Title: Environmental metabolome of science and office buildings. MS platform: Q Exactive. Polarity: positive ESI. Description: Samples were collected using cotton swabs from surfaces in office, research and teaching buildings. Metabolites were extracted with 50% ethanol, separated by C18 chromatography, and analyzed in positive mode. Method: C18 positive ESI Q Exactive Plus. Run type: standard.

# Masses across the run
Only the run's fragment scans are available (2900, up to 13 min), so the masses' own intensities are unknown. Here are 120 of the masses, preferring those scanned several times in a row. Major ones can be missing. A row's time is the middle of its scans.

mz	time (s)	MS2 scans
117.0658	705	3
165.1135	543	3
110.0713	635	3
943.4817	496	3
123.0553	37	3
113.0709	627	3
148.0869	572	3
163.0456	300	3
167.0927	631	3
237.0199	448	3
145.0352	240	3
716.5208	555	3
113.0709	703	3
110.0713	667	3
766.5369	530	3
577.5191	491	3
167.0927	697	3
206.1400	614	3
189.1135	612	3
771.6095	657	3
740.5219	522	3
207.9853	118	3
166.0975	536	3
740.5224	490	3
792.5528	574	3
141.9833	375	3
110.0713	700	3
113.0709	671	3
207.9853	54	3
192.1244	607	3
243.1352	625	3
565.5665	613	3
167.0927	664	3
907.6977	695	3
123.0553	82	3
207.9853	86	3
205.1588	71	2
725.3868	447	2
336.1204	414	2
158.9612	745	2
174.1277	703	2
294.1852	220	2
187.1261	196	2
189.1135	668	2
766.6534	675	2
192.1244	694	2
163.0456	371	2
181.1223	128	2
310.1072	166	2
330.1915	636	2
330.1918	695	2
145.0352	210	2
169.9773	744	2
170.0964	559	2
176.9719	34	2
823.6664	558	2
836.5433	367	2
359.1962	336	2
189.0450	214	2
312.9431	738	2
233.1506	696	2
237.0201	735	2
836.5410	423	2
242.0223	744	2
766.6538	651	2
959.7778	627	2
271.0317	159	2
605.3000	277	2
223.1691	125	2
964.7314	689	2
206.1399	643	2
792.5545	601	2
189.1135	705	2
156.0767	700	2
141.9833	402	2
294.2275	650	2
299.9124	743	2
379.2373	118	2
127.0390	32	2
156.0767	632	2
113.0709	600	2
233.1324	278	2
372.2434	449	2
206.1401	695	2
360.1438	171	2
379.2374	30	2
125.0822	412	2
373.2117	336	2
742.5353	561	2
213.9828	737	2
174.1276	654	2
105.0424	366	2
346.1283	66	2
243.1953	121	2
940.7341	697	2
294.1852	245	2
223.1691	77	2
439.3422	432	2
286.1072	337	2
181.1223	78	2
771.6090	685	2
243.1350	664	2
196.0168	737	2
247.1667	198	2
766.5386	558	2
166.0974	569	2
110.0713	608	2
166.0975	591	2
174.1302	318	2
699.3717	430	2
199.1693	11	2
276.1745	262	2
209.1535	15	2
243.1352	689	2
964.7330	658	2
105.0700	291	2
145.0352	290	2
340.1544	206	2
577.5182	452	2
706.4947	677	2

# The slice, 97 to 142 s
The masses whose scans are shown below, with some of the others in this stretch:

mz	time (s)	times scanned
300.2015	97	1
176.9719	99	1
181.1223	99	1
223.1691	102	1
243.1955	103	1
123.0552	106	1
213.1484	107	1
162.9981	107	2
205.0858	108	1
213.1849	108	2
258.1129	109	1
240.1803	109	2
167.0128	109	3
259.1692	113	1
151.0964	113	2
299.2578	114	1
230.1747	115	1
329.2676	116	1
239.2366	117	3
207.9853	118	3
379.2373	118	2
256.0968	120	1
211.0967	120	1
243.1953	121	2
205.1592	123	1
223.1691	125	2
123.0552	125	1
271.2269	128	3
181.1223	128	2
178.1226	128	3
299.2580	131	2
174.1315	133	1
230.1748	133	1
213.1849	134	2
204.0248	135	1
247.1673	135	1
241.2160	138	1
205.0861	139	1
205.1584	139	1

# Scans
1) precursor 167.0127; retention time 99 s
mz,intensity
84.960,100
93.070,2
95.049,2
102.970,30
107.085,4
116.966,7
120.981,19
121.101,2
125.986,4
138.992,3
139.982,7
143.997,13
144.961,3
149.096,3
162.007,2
Likely inorganic or metal-containing ion. (p = 0.80)

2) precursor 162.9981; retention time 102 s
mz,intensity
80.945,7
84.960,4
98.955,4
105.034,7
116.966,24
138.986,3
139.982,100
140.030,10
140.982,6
Likely inorganic or metal-containing ion. (p = 0.80)

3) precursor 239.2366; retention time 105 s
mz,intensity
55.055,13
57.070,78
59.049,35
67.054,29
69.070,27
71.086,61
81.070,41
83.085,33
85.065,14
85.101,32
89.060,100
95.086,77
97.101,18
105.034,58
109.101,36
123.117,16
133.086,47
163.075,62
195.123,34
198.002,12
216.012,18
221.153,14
Composition C16H31O+; not identified further. (p = 0.97).
Peak formulas, by exact mass:
- 123.117 C9H15+
- 109.101 C8H13+
- 97.101 C7H13+
- 95.086 C7H11+
- 85.101 C6H13+
- 85.065 C5H9O+
- 83.085 C6H11+
- 81.070 C6H9+
- 71.086 C5H11+
- 69.070 C5H9+
- 67.054 C5H7+
- 59.049 C3H7O+
- 57.070 C4H9+
- 55.055 C4H7+

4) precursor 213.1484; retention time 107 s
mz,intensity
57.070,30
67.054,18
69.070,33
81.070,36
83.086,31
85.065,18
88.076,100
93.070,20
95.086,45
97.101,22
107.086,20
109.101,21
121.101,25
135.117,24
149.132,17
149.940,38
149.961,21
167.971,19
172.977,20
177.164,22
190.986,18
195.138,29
Composition C12H21O3+; not identified further. (p = 1.00).
Peak formulas, by exact mass:
- 195.138 C12H19O2+ loss of H2O
- 149.132 C11H17+ loss of CH2O2 + H2O
- 135.117 C10H15+ loss of C2H6O3
- 121.101 C9H13+ loss of C3H8O3
- 109.101 C8H13+
- 107.086 C8H11+
- 97.101 C7H13+
- 95.086 C7H11+
- 93.070 C7H9+
- 85.065 C5H9O+
- 83.086 C6H11+
- 81.070 C6H9+
- 69.070 C5H9+
- 67.054 C5H7+
- 57.070 C4H9+

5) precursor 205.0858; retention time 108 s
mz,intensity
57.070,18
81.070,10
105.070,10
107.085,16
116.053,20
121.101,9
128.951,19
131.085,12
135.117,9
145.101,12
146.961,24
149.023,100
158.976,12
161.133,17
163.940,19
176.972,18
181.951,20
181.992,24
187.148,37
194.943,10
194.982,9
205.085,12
Best ion formula, uncertain: C12H13O3+.

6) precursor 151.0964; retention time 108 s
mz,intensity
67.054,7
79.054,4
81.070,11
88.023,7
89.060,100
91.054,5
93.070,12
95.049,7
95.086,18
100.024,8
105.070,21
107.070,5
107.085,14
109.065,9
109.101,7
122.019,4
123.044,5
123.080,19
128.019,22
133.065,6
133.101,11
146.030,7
Likely Triethylene glycol, OCCOCCOCCO (C6H14O4, [M+H]+).

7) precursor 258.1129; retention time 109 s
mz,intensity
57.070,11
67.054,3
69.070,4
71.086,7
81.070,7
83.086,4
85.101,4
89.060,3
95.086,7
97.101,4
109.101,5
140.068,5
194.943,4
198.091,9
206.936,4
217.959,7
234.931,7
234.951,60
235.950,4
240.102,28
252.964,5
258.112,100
Mass differences fit H2O to 240.102, C2H4O2 to 198.091. Low-mass fragments fit 109.101 C8H13+, 95.086 C7H11+, 89.060 C4H9O2+, 83.086 C6H11+, 81.070 C6H9+, 71.086 C5H11+, 69.070 C5H9+, 67.054 C5H7+, 57.070 C4H9+.

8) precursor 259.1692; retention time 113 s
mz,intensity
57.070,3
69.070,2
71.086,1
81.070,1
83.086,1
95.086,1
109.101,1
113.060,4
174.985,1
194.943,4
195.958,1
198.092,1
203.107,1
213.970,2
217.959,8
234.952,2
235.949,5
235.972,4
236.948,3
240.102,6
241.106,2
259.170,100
Best ion formula, uncertain: C17H23O2+.

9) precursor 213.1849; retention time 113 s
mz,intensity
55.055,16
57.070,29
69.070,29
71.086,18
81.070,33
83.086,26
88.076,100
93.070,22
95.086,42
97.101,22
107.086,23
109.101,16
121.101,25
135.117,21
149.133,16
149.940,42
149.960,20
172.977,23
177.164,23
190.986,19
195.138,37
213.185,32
C13H25O2+; most likely C13H24O2 as [M+H]+. No structure assigned. (p = 0.85).
Peak formulas, by exact mass:
- 213.185 C13H25O2+ precursor
- 177.164 C13H21+ loss of 2 H2O
- 149.133 C11H17+
- 135.117 C10H15+
- 109.101 C8H13+
- 107.086 C8H11+
- 97.101 C7H13+
- 95.086 C7H11+
- 93.070 C7H9+
- 83.086 C6H11+
- 81.070 C6H9+
- 71.086 C5H11+
- 69.070 C5H9+
- 57.070 C4H9+
- 55.055 C4H7+

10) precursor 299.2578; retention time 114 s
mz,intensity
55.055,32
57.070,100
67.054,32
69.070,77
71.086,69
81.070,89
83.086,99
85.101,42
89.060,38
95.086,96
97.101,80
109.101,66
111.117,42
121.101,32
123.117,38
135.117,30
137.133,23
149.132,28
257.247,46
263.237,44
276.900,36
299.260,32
C18H35O3+; most likely C18H34O3 as [M+H]+. No structure assigned. (p = 0.81).
Peak formulas, by exact mass:
- 299.260 C18H35O3+ precursor
- 263.237 C18H31O+ loss of 2 H2O
- 257.247 C16H33O2+ loss of C2H2O
- 149.132 C11H17+
- 137.133 C10H17+
- 135.117 C10H15+
- 123.117 C9H15+
- 121.101 C9H13+
- 111.117 C8H15+
- 109.101 C8H13+
- 97.101 C7H13+
- 95.086 C7H11+
- 85.101 C6H13+
- 83.086 C6H11+
- 81.070 C6H9+
- 71.086 C5H11+
- 69.070 C5H9+
- 67.054 C5H7+
- 57.070 C4H9+
- 55.055 C4H7+

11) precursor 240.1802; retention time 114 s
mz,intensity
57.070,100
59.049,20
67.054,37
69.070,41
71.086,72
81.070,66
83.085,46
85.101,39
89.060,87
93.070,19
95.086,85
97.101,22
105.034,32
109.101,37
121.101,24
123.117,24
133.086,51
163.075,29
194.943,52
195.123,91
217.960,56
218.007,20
C10H26NO5+; most likely C10H22O5 as [M+NH4]+. No structure assigned. A better scan would help confirm this. (p = 0.87).
Ranked candidates for C10H22O5 [M+NH4]+:
- 3,6,9,12-Tetraoxatetradecan-1-ol, CCOCCOCCOCCOCCO: 0.26
- something else: 0.74
Peak formulas, by exact mass:
- 195.123 C8H19O5+ loss of C2H7N
- 123.117 C9H15+
- 121.101 C9H13+
- 109.101 C8H13+
- 97.101 C7H13+
- 95.086 C7H11+
- 93.070 C7H9+
- 89.060 C4H9O2+
- 85.101 C6H13+
- 83.085 C6H11+
- 81.070 C6H9+
- 71.086 C5H11+
- 69.070 C5H9+
- 67.054 C5H7+
- 59.049 C3H7O+
- 57.070 C4H9+

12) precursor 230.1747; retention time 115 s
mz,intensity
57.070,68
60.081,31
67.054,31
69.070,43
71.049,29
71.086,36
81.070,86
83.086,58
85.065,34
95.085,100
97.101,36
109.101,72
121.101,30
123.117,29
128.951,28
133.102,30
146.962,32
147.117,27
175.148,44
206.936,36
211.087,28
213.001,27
Composition C12H24NO3+; not identified further. (p = 0.99).
Peak formulas, by exact mass:
- 147.117 C11H15+
- 133.102 C10H13+
- 123.117 C9H15+
- 121.101 C9H13+
- 109.101 C8H13+
- 97.101 C7H13+
- 95.085 C7H11+
- 85.065 C5H9O+
- 83.086 C6H11+
- 81.070 C6H9+
- 71.086 C5H11+
- 71.049 C4H7O+
- 69.070 C5H9+
- 67.054 C5H7+
- 57.070 C4H9+

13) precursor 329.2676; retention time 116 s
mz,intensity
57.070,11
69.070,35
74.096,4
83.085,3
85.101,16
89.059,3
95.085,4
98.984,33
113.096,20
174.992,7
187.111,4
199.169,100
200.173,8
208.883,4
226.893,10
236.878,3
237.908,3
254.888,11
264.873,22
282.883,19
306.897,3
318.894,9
Low-mass fragments fit 113.096 C7H13O+, 85.101 C6H13+, 69.070 C5H9+, 57.070 C4H9+.

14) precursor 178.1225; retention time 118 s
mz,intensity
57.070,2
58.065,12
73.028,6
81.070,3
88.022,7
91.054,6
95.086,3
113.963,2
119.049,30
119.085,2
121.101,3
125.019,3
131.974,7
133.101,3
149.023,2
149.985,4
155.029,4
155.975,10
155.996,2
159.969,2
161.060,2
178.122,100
Composition C11H16NO+; not identified further. (p = 0.99).
Peak formulas, by exact mass:
- 178.122 C11H16NO+ precursor
- 133.101 C10H13+ loss of CH3NO
- 121.101 C9H13+ loss of C2H3NO
- 119.085 C9H11+ loss of C2H5NO
- 119.049 C8H7O+ loss of C3H9N
- 95.086 C7H11+ loss of C4H5NO
- 91.054 C7H7+ loss of C4H9NO
- 81.070 C6H9+ loss of C5H7NO
- 58.065 C3H8N+
- 57.070 C4H9+

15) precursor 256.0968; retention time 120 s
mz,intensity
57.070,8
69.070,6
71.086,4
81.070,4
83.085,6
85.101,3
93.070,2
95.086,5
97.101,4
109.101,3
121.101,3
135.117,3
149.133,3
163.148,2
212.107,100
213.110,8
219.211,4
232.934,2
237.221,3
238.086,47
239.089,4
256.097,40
C15H14NO3+; most likely C15H13NO3 as [M+H]+. No structure assigned. (p = 0.77).
Peak formulas, by exact mass:
- 256.097 C15H14NO3+ precursor
- 238.086 C15H12NO2+ loss of H2O
- 212.107 C14H14NO+ loss of CO2
- 69.070 C5H9+

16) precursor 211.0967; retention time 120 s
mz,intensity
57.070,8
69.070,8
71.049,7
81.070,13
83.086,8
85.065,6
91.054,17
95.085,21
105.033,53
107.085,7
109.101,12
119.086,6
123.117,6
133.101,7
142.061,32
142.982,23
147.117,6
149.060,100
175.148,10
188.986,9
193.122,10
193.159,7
C11H15O4+; most likely C11H14O4 as [M+H]+. No structure assigned. (p = 0.97).
Ranked candidates for C11H14O4 [M+H]+:
- 2-(2-Hydroxyethoxy)ethyl benzoate, O=C(OCCOCCO)c1ccccc1: 0.45
- something else: 0.55
Peak formulas, by exact mass:
- 149.060 C9H9O2+ loss of C2H6O2
- 133.101 C10H13+ loss of CH2O4
- 123.117 C9H15+ loss of C2O4
- 119.086 C9H11+ loss of C2H4O4
- 109.101 C8H13+
- 107.085 C8H11+
- 105.033 C7H5O+
- 95.085 C7H11+
- 91.054 C7H7+
- 85.065 C5H9O+
- 83.086 C6H11+
- 81.070 C6H9+
- 71.049 C4H7O+
- 69.070 C5H9+
- 57.070 C4H9+

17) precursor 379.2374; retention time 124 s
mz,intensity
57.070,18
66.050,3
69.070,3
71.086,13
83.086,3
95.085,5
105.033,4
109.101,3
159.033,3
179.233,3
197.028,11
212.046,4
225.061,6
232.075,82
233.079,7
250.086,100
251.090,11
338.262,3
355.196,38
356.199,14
Best ion formula, uncertain: C24H31N2O2+. This ion alone may not settle the call. Much of the strong signal is not assigned to this ion.

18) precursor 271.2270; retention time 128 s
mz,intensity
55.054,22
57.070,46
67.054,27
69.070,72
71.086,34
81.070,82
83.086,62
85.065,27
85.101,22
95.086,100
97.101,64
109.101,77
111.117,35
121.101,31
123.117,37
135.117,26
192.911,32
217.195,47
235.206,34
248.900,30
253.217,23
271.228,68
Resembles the [M+H-H2O]+ spectrum of 8-hydroxy-8-(3-octyloxiran-2-yl)octanoic acid (CCCCCCCCC1OC1C(O)CCCCCCC(=O)O, m/z 297.2424); the precursor differs by -C2H2. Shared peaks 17, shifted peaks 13. That gives C16H31O3+. Treat the relationship as a lead only.
Peak formulas, by exact mass:
- 271.228 C16H31O3+ precursor
- 253.217 C16H29O2+ loss of H2O
- 235.206 C16H27O+ loss of 2 H2O
- 217.195 C16H25+ loss of 3 H2O
- 135.117 C10H15+
- 123.117 C9H15+
- 121.101 C9H13+
- 111.117 C8H15+
- 109.101 C8H13+
- 97.101 C7H13+
- 95.086 C7H11+
- 85.101 C6H13+
- 85.065 C5H9O+
- 83.086 C6H11+
- 81.070 C6H9+
- 71.086 C5H11+
- 69.070 C5H9+
- 67.054 C5H7+
- 57.070 C4H9+
- 55.054 C4H7+

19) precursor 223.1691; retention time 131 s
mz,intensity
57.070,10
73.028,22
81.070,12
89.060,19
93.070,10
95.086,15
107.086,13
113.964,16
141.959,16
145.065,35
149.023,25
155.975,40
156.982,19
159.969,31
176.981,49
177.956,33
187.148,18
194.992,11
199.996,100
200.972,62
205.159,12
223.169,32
C14H23O2+; most likely C14H22O2 as [M+H]+. No structure assigned. Much of the strong signal is not assigned to this ion.

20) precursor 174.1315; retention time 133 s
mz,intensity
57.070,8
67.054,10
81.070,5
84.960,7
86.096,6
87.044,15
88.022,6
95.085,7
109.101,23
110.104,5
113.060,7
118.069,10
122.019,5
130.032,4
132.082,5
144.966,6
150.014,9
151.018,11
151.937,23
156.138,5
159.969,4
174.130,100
Mass differences fit C4H8 to 118.069. Low-mass fragments fit 86.096 C5H12N+, 57.070 C4H9+.

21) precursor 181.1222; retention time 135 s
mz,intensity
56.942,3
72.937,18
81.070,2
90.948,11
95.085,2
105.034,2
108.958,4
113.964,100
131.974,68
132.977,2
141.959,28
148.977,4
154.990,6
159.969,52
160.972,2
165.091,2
Best ion formula, uncertain: C11H17O2+. The call may need more than this one scan. Much of the strong signal is not assigned to this ion.

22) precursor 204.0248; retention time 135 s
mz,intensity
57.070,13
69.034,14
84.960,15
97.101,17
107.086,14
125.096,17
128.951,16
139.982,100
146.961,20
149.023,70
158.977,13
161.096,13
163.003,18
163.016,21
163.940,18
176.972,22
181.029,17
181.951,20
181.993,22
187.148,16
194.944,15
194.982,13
Low-mass fragments fit 69.034 C4H5O+.

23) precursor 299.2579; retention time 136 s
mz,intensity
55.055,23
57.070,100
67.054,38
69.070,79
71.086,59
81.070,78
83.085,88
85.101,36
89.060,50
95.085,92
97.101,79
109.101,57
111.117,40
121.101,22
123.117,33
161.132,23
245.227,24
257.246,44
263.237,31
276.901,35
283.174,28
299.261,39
C18H35O3+; most likely C18H34O3 as [M+H]+. No structure assigned. (p = 0.81).
Peak formulas, by exact mass:
- 299.261 C18H35O3+ precursor
- 263.237 C18H31O+ loss of 2 H2O
- 245.227 C18H29+ loss of 3 H2O
- 161.132 C12H17+
- 123.117 C9H15+
- 121.101 C9H13+
- 111.117 C8H15+
- 109.101 C8H13+
- 97.101 C7H13+
- 95.085 C7H11+
- 85.101 C6H13+
- 83.085 C6H11+
- 81.070 C6H9+
- 71.086 C5H11+
- 69.070 C5H9+
- 67.054 C5H7+
- 57.070 C4H9+
- 55.055 C4H7+

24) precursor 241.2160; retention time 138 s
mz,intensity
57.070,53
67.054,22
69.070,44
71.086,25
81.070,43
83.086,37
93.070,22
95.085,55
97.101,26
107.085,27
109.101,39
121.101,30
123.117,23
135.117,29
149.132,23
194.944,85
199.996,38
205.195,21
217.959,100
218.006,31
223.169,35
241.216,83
Composition C15H29O2+; not identified further. (p = 0.99).
Peak formulas, by exact mass:
- 241.216 C15H29O2+ precursor
- 205.195 C15H25+ loss of 2 H2O
- 123.117 C9H15+
- 121.101 C9H13+
- 109.101 C8H13+
- 107.085 C8H11+
- 97.101 C7H13+
- 95.085 C7H11+
- 93.070 C7H9+
- 83.086 C6H11+
- 81.070 C6H9+
- 71.086 C5H11+
- 69.070 C5H9+
- 67.054 C5H7+
- 57.070 C4H9+

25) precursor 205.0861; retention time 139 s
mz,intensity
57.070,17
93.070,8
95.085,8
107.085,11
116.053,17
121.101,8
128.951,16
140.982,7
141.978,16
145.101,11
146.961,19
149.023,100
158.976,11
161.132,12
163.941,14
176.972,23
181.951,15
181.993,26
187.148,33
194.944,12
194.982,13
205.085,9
Composition C12H13O3+; not identified further. A better scan would help confirm this.

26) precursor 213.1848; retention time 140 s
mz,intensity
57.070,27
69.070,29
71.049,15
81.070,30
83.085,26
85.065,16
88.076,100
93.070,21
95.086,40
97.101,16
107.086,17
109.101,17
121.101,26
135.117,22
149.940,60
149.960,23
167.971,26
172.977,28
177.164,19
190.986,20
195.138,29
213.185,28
C13H25O2+; most likely C13H24O2 as [M+H]+. No structure assigned.

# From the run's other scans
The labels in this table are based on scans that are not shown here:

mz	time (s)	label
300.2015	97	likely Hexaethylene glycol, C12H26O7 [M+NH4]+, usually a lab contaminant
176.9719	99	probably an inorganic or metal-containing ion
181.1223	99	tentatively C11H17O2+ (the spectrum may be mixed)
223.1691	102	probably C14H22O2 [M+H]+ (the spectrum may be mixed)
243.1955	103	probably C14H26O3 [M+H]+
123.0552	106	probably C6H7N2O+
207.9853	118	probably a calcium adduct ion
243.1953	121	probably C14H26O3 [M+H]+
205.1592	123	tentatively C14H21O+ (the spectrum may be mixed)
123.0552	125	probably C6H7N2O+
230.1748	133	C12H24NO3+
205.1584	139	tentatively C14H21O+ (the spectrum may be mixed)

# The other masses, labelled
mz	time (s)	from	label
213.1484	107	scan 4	C12H21O3+
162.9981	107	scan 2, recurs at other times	probably an inorganic or metal-containing ion (perhaps background, or a peak's tail)
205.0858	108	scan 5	tentatively C12H13O3+
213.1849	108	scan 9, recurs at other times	probably C13H24O2 [M+H]+ (perhaps background, or a peak's tail)
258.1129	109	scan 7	unknown
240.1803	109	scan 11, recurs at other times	probably C10H22O5 [M+NH4]+ (perhaps background, or a peak's tail)
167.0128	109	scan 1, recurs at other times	probably an inorganic or metal-containing ion (perhaps background, or a peak's tail)
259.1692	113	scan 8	tentatively C17H23O2+
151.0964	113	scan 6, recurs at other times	likely Triethylene glycol, C6H14O4 [M+H]+, usually a lab contaminant (perhaps background, or a peak's tail)
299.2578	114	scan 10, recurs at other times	probably C18H34O3 [M+H]+ (perhaps background, or a peak's tail)
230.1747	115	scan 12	C12H24NO3+
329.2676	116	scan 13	unknown
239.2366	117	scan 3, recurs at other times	C16H31O+ (perhaps background, or a peak's tail)
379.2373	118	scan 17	tentatively C24H31N2O2+ (the spectrum may be mixed)
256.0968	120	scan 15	probably C15H13NO3 [M+H]+
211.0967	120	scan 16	probably C11H14O4 [M+H]+
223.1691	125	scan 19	probably C14H22O2 [M+H]+ (the spectrum may be mixed)
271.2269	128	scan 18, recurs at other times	C16H31O3+ (perhaps background, or a peak's tail)
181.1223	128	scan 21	tentatively C11H17O2+ (the spectrum may be mixed)
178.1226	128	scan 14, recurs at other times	C11H16NO+ (perhaps background, or a peak's tail)
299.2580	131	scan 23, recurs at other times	probably C18H34O3 [M+H]+ (perhaps background, or a peak's tail)
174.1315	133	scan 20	unknown
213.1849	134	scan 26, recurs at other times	probably C13H24O2 [M+H]+ (perhaps background, or a peak's tail)
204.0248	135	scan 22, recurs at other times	unknown (perhaps background, or a peak's tail)
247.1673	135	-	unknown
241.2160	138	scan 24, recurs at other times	C15H29O2+ (perhaps background, or a peak's tail)
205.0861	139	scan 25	probably C12H13O3+